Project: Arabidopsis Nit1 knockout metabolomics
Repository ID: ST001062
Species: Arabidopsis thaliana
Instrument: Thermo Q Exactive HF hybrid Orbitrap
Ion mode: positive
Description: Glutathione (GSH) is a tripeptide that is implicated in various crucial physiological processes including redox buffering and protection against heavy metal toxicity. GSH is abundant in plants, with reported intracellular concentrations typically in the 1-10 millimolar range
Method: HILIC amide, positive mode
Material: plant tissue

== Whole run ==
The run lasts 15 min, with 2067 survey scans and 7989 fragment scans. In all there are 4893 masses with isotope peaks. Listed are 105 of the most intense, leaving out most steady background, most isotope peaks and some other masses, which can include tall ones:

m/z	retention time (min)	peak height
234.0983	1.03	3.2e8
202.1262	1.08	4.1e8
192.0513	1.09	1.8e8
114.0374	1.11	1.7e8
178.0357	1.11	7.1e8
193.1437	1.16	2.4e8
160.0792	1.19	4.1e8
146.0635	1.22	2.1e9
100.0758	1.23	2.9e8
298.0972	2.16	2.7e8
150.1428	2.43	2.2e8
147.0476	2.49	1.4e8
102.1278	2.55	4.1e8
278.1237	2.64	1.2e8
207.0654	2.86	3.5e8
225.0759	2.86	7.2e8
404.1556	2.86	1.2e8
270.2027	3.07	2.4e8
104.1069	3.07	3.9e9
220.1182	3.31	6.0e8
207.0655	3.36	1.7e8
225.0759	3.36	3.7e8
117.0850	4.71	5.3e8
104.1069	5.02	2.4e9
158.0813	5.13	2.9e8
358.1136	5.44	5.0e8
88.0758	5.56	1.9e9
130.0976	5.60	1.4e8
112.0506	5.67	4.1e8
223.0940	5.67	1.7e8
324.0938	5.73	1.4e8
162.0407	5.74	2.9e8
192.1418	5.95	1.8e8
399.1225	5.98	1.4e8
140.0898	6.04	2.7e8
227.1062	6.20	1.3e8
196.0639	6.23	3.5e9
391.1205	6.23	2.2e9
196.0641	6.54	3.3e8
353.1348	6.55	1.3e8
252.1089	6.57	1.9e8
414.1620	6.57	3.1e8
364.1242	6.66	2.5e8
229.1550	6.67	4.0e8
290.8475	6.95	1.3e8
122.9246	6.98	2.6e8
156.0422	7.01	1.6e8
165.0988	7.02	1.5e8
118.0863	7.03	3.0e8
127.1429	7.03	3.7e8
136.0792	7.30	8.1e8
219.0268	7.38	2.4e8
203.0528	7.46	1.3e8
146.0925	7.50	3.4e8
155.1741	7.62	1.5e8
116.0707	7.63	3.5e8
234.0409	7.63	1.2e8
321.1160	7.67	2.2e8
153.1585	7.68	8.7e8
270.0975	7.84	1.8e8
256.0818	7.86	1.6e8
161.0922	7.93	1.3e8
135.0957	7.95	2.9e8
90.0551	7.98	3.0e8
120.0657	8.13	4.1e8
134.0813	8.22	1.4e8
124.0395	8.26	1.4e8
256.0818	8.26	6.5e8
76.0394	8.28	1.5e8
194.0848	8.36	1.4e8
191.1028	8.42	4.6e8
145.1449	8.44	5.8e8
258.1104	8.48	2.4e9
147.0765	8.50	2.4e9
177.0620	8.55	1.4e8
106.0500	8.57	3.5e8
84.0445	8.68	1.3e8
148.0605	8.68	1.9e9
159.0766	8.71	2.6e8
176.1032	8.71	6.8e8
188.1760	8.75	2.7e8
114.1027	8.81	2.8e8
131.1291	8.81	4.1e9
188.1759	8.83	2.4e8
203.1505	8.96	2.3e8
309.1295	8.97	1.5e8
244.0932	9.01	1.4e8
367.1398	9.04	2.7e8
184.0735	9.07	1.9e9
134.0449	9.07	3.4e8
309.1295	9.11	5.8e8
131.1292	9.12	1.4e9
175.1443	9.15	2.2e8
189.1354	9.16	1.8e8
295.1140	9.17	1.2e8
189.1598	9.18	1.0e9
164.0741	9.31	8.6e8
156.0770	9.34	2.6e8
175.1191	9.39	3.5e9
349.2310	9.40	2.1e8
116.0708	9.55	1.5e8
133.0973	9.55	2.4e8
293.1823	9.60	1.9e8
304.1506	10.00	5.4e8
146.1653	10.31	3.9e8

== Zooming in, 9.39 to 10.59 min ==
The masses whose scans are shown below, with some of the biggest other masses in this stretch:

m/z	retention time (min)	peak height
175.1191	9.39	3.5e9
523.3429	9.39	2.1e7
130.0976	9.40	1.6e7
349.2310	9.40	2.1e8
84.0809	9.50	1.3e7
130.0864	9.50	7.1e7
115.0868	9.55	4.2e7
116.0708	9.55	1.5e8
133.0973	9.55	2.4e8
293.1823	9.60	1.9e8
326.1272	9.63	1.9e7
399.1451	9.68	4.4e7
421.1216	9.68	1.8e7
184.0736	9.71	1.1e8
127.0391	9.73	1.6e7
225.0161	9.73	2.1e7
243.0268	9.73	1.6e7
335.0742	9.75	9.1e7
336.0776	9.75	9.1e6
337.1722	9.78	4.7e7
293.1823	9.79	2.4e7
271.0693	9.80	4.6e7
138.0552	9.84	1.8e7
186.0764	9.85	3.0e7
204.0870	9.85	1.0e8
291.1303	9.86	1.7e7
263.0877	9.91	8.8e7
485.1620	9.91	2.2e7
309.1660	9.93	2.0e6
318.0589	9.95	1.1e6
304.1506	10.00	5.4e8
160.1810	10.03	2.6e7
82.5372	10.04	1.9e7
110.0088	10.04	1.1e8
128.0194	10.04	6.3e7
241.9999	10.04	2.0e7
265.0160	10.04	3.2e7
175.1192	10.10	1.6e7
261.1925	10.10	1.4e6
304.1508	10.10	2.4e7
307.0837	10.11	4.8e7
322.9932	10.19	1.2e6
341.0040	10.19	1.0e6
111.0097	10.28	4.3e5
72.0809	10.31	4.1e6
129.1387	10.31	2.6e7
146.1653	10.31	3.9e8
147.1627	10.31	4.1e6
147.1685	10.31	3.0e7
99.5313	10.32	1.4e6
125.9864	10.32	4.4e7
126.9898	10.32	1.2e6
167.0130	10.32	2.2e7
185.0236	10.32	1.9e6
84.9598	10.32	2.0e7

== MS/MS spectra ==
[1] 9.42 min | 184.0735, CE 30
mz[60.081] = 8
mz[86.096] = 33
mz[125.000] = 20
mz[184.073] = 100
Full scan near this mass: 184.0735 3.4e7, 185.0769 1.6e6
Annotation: The ion is C5H15NO4P+. (p = 1.00).
Peaks: 184.073 precursor; 125.000 C2H6O4P+ loss of C3H9N; 86.096 C5H12N+ loss of H3PO4; 60.081 C3H10N+

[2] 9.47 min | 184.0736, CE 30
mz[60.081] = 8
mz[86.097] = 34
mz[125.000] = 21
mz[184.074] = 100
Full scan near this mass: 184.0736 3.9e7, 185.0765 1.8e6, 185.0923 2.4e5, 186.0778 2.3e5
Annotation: The ion is C5H15NO4P+. (p = 1.00).
Peaks: 184.074 precursor; 125.000 C2H6O4P+ loss of C3H9N; 86.097 C5H12N+ loss of H3PO4; 60.081 C3H10N+

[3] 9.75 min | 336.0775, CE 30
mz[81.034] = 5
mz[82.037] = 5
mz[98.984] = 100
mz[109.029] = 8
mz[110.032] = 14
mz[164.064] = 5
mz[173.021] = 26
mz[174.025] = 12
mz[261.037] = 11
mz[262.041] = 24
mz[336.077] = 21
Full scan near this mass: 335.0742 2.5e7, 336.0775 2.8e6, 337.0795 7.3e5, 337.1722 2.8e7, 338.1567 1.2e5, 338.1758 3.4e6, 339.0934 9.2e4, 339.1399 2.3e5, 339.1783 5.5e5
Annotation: C9H20O11P+; most likely C9H19O11P as [M+H]+. No structure assigned. (p = 0.93) Class: Glycerophospholipids. What was isolated is the M+1 isotope of that ion.

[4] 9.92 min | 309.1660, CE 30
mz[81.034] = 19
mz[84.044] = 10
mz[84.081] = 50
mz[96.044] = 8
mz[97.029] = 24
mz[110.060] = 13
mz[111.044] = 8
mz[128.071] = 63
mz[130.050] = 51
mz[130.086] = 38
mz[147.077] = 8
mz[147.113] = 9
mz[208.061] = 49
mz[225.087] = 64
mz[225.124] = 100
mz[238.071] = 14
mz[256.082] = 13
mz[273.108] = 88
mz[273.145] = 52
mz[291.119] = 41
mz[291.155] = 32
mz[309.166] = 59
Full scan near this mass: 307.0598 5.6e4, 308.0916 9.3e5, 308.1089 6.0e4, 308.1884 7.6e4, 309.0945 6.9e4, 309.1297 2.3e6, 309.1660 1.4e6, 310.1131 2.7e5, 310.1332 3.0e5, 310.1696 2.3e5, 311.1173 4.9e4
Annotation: C12H25N2O7+; most likely C12H24N2O7 as [M+H]+. No structure assigned. (p = 0.97).
Peaks: 309.166 precursor; 291.155 C12H23N2O6+ loss of H2O; 273.145 C12H21N2O5+ loss of 2 H2O; 225.124 C11H17N2O3+; 225.087 C10H13N2O4+; 147.113 C6H15N2O2+; 147.077 C5H11N2O3+; 130.086 C6H12NO2+; 130.050 C5H8NO3+; 128.071 C6H10NO2+; 111.044 C6H7O2+; 110.060 C6H8NO+; 97.029 C5H5O2+; 96.044 C5H6NO+; 84.081 C5H10N+; 84.044 C4H6NO+; 81.034 C5H5O+
Chance of each structure for C12H24N2O7 [M+H]+: fructosyl-lysine, NC(CCCCNCC(=O)C(O)C(O)C(O)CO)C(=O)O (0.27); e-Fructoselysine, NC(CCCCNCC1(O)OC(CO)C(O)C1O)C(=O)O (0.04); not listed (0.69)

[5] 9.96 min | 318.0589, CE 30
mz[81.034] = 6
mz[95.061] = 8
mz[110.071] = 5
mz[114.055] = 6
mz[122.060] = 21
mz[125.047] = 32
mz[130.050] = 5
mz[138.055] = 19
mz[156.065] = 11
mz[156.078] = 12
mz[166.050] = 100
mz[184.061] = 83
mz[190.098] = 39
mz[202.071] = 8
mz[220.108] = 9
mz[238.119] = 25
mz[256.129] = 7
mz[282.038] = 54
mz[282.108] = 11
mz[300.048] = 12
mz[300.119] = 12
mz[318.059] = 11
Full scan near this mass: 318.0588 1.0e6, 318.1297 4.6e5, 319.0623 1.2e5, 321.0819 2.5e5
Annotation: C8H17NO10P+; most likely C8H16NO10P as [M+H]+. No structure assigned. (p = 0.97).
Peaks: 318.059 precursor; 300.048 C8H15NO9P+ loss of H2O; 282.038 C8H13NO8P+ loss of 2 H2O; 166.050 C8H8NO3+; 156.078 C4H15NO3P+; 138.055 C7H8NO2+; 130.050 C5H8NO3+; 125.047 C6H7NO2+•; 122.060 C7H8NO+; 114.055 C5H8NO2+; 81.034 C5H5O+

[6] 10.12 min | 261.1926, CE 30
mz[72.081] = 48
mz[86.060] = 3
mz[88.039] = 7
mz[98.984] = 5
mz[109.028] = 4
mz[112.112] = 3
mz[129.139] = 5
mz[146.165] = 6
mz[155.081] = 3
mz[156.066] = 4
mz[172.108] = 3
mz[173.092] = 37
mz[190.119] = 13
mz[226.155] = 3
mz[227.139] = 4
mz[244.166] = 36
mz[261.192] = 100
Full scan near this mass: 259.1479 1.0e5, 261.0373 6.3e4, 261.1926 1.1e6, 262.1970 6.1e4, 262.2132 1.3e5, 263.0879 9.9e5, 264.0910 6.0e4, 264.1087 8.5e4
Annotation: C11H25N4O3+; most likely C11H24N4O3 as [M+H]+. No structure assigned. (p = 1.00). Class: Carboxylic acids and derivatives.
Peaks: 261.192 precursor; 244.166 C11H22N3O3+ loss of NH3; 226.155 C11H20N3O2+ loss of H2O + NH3; 190.119 C7H16N3O3+ loss of C4H9N; 173.092 C7H13N2O3+ loss of C4H12N2; 172.108 C7H14N3O2+ loss of C4H11NO; 146.165 C7H20N3+; 129.139 C7H17N2+; 112.112 C7H14N+; 109.028 C6H5O2+; 88.039 C3H6NO2+; 86.060 C4H8NO+; 72.081 C4H10N+
Chance of each structure for C11H24N4O3 [M+H]+: NCCCCNCCCNC(=O)C(N)CC(=O)O (in silico) (0.16); not listed (0.84)

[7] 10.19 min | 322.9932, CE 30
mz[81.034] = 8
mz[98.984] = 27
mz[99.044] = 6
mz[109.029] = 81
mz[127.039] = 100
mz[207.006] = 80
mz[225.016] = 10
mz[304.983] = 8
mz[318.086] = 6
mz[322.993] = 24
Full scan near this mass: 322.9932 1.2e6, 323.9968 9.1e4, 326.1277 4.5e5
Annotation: The ion is C6H13O11P2+. (p = 1.00). Class: Organooxygen compounds.
Peaks: 322.993 precursor; 304.983 C6H11O10P2+ loss of H2O; 225.016 C6H10O7P+ loss of H3PO4; 127.039 C6H7O3+; 109.029 C6H5O2+; 99.044 C5H7O2+; 98.984 H4O4P+; 81.034 C5H5O+

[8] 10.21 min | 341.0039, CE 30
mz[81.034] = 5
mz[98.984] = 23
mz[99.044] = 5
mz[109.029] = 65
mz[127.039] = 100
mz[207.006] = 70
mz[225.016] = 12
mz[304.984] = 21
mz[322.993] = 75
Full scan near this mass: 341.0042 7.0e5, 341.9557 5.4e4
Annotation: C6H15O12P2+; most likely C6H14O12P2 as [M+H]+. No structure assigned. (p = 0.97). Class: Organooxygen compounds.
Peaks: 322.993 C6H13O11P2+ loss of H2O; 127.039 C6H7O3+; 109.029 C6H5O2+; 99.044 C5H7O2+; 98.984 H4O4P+; 81.034 C5H5O+
Chance of each structure for C6H14O12P2 [M+H]+: 1,6-di-O-phosphono-fructose, O=C(COP(=O)(O)O)C(O)C(O)C(O)COP(=O)(O)O (0.16); Fosfructose, O=P(O)(O)OCC1OC(O)(COP(=O)(O)O)C(O)C1O (0.14); 1D-Myo-inositol 1,3-bisphosphate, O=P(O)(O)OC1C(O)C(O)C(O)C(OP(=O)(O)O)C1O (0.09); Glucose-1,6-diphosphate, O=P(O)(O)OCC1OC(OP(=O)(O)O)C(O)C(O)C1O (0.07); O=P(O)(O)OCC1OC(O)C(OP(=O)(O)O)C(O)C1O (in silico) (0.04); not listed (0.50)

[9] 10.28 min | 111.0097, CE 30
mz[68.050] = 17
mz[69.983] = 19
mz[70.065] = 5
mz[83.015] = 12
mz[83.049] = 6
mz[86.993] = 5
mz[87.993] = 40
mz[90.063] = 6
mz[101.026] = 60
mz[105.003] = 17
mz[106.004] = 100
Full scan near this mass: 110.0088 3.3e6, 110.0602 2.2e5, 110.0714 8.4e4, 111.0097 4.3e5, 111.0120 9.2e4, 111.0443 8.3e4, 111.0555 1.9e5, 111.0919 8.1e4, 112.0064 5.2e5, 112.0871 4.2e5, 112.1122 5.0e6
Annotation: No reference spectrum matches. No formula scored well. The spectrum may be mixed.

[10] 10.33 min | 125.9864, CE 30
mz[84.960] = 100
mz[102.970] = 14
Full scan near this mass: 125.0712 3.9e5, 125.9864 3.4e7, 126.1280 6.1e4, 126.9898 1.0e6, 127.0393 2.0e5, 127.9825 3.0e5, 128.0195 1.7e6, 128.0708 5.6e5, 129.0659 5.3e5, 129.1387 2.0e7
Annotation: Reads as calcium adduct ion (CaC3H4NO2+). (p = 0.65)

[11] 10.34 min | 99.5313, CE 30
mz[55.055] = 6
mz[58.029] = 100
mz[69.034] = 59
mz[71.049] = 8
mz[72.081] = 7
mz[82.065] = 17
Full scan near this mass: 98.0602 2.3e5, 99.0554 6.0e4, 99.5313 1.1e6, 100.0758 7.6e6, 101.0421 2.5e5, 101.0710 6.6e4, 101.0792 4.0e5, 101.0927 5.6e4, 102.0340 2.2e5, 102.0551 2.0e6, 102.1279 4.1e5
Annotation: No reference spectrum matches. No formula scored well.

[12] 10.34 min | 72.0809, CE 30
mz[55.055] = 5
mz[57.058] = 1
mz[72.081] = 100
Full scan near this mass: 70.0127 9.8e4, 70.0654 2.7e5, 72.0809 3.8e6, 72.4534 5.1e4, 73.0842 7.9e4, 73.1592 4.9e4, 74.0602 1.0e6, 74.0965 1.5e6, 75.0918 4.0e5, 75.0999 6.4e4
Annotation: The ion is C4H10N+. May be an in-source fragment. (p = 1.00).
Peaks: 72.081 precursor; 55.055 C4H7+ loss of NH3

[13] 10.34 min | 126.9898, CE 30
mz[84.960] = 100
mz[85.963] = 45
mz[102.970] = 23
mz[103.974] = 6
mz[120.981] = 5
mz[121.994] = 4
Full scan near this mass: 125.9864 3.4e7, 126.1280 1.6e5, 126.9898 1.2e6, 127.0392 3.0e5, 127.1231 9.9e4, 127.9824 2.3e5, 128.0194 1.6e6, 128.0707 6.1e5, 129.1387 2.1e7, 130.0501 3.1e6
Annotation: Likely inorganic or metal-containing ion. (p = 0.80)

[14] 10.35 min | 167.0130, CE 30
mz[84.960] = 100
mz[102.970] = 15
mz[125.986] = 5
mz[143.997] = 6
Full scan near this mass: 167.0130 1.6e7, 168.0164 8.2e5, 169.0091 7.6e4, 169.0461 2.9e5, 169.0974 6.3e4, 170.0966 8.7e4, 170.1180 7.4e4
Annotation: Likely inorganic or metal-containing ion. (p = 0.80)

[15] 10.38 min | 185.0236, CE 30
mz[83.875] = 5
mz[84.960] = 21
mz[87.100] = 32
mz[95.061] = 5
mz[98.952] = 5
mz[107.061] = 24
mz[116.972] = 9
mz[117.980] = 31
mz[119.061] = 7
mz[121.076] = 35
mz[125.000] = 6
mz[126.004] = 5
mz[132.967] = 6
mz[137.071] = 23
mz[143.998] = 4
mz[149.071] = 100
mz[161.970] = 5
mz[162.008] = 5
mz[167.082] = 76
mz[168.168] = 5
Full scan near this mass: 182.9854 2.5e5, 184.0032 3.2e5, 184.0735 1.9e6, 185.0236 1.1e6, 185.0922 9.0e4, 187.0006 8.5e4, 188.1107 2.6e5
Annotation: Likely inorganic or metal-containing ion. This scan alone may not settle the call. (p = 0.78)

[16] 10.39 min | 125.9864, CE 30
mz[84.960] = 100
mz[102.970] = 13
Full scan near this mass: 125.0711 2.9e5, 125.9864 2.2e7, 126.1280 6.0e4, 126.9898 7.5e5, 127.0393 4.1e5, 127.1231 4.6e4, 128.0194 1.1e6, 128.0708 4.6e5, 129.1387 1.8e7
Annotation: Reads as calcium adduct ion (CaC3H4NO2+). (p = 0.65)

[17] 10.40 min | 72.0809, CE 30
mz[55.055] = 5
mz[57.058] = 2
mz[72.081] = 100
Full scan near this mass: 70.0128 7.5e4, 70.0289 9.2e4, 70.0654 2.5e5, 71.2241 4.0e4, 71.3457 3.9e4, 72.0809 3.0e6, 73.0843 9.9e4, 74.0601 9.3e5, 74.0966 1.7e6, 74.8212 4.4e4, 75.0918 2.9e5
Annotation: The ion is C4H10N+. May be an in-source fragment. (p = 1.00).
Peaks: 72.081 precursor; 55.055 C4H7+ loss of NH3

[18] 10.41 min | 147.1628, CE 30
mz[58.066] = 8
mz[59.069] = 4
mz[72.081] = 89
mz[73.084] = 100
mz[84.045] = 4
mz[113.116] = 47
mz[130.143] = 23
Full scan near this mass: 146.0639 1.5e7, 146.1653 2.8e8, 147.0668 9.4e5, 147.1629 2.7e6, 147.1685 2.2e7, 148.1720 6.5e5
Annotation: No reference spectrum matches. No formula scored well. Small ions: 58.066 C3H8N+. The spectrum may be mixed.

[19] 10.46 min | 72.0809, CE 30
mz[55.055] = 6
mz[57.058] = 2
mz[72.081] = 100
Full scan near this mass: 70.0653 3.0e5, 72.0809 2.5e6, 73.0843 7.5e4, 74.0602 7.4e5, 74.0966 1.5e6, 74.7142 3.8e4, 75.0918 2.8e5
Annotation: The ion is C4H10N+. May be an in-source fragment. (p = 1.00).
Peaks: 72.081 precursor; 55.055 C4H7+ loss of NH3

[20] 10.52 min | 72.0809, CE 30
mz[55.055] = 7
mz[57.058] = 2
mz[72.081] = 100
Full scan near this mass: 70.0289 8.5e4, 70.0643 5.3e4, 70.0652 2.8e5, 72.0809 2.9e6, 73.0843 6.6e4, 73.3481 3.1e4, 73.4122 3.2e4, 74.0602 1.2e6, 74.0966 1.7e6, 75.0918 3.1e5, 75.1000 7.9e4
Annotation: The ion is C4H10N+. May be an in-source fragment. (p = 1.00).
Peaks: 72.081 precursor; 55.055 C4H7+ loss of NH3

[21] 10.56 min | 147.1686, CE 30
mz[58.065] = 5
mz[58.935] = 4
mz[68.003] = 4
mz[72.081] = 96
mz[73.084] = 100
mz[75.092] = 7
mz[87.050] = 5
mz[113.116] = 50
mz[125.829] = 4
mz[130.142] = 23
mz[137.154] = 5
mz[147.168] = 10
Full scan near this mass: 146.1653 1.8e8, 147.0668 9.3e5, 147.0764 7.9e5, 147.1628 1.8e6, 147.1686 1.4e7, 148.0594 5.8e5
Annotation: The ion is C7H20N3+. What was isolated is the M+1 isotope of that ion.

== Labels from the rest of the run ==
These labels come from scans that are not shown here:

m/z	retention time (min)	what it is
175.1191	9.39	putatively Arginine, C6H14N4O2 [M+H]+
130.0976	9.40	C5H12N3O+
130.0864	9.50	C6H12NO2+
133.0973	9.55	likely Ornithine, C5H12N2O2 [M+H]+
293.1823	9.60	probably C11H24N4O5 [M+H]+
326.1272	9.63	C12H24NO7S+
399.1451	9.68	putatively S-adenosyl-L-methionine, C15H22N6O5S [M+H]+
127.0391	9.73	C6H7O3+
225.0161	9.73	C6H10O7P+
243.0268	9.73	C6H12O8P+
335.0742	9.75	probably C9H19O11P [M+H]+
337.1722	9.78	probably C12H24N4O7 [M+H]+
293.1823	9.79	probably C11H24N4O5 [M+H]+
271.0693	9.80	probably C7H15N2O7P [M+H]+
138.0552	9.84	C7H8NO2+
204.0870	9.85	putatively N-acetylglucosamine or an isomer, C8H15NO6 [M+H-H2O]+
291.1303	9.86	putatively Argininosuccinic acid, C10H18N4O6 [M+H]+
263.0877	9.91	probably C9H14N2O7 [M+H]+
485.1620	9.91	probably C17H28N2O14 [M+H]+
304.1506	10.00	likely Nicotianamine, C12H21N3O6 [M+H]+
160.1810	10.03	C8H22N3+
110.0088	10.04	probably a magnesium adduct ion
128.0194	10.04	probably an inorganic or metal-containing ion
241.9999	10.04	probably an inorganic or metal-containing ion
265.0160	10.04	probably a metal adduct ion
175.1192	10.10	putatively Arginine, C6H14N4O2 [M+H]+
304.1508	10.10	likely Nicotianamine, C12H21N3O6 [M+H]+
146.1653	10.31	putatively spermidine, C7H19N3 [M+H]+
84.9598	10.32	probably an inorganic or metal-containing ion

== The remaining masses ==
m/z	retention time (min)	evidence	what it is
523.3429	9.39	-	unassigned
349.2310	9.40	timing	probably [2M+H]+ of the molecule that gives 175.1191 (putatively Arginine)
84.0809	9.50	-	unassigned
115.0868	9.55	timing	probably [M+H-H2O]+ of the molecule that gives 133.0973 (likely Ornithine)
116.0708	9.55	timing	probably [M+H-NH3]+ of the molecule that gives 133.0973 (likely Ornithine)
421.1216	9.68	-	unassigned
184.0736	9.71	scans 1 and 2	C5H15NO4P+
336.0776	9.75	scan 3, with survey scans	probably an isotope peak of 335.0742
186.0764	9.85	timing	probably [M+H-2H2O]+ of the molecule that gives 204.0870 (putatively N-acetylglucosamine or an isomer)
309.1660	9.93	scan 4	probably C12H24N2O7 [M+H]+
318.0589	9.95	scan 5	probably C8H16NO10P [M+H]+
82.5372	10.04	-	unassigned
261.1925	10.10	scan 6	probably C11H24N4O3 [M+H]+
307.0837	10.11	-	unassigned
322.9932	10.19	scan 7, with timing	probably [M+H-H2O]+ of the molecule that gives 341.0040 (C6H14O12P2)
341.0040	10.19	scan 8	probably C6H14O12P2 [M+H]+
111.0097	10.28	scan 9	unassigned
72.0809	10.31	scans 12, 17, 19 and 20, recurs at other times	C4H10N+ (perhaps background, or a peak's tail)
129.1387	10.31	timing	probably [M+H-NH3]+ of the molecule that gives 146.1653 (putatively spermidine)
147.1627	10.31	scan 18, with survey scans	probably an isotope peak of 146.1653
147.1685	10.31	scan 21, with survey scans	probably an isotope peak of 146.1653
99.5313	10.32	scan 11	unassigned
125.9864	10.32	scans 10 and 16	probably a calcium adduct ion
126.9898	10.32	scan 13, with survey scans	probably an isotope peak of 125.9864
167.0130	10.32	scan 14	probably an inorganic or metal-containing ion
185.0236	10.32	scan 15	probably an inorganic or metal-containing ion

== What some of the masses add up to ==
- At 9.39 min, 2 masses probably come from one molecule, putatively Arginine (C6H14N4O2): 175.1191 [M+H]+ and 349.2310 [2M+H]+.
- At 9.55 min, 3 masses probably come from one molecule, likely Ornithine (C5H12N2O2): 133.0973 [M+H]+, 115.0868 [M+H-H2O]+ and 116.0708 [M+H-NH3]+.
- At 9.85 min, 2 masses probably come from one molecule, putatively N-acetylglucosamine or an isomer (C8H15NO6): 204.0870 [M+H-H2O]+ and 186.0764 [M+H-2H2O]+.
- At 10.19 min, 2 masses probably come from one molecule, C6H14O12P2: 341.0040 [M+H]+ and 322.9932 [M+H-H2O]+.
- At 10.31 min, 2 masses probably come from one molecule, putatively spermidine (C7H19N3): 146.1653 [M+H]+ and 129.1387 [M+H-NH3]+.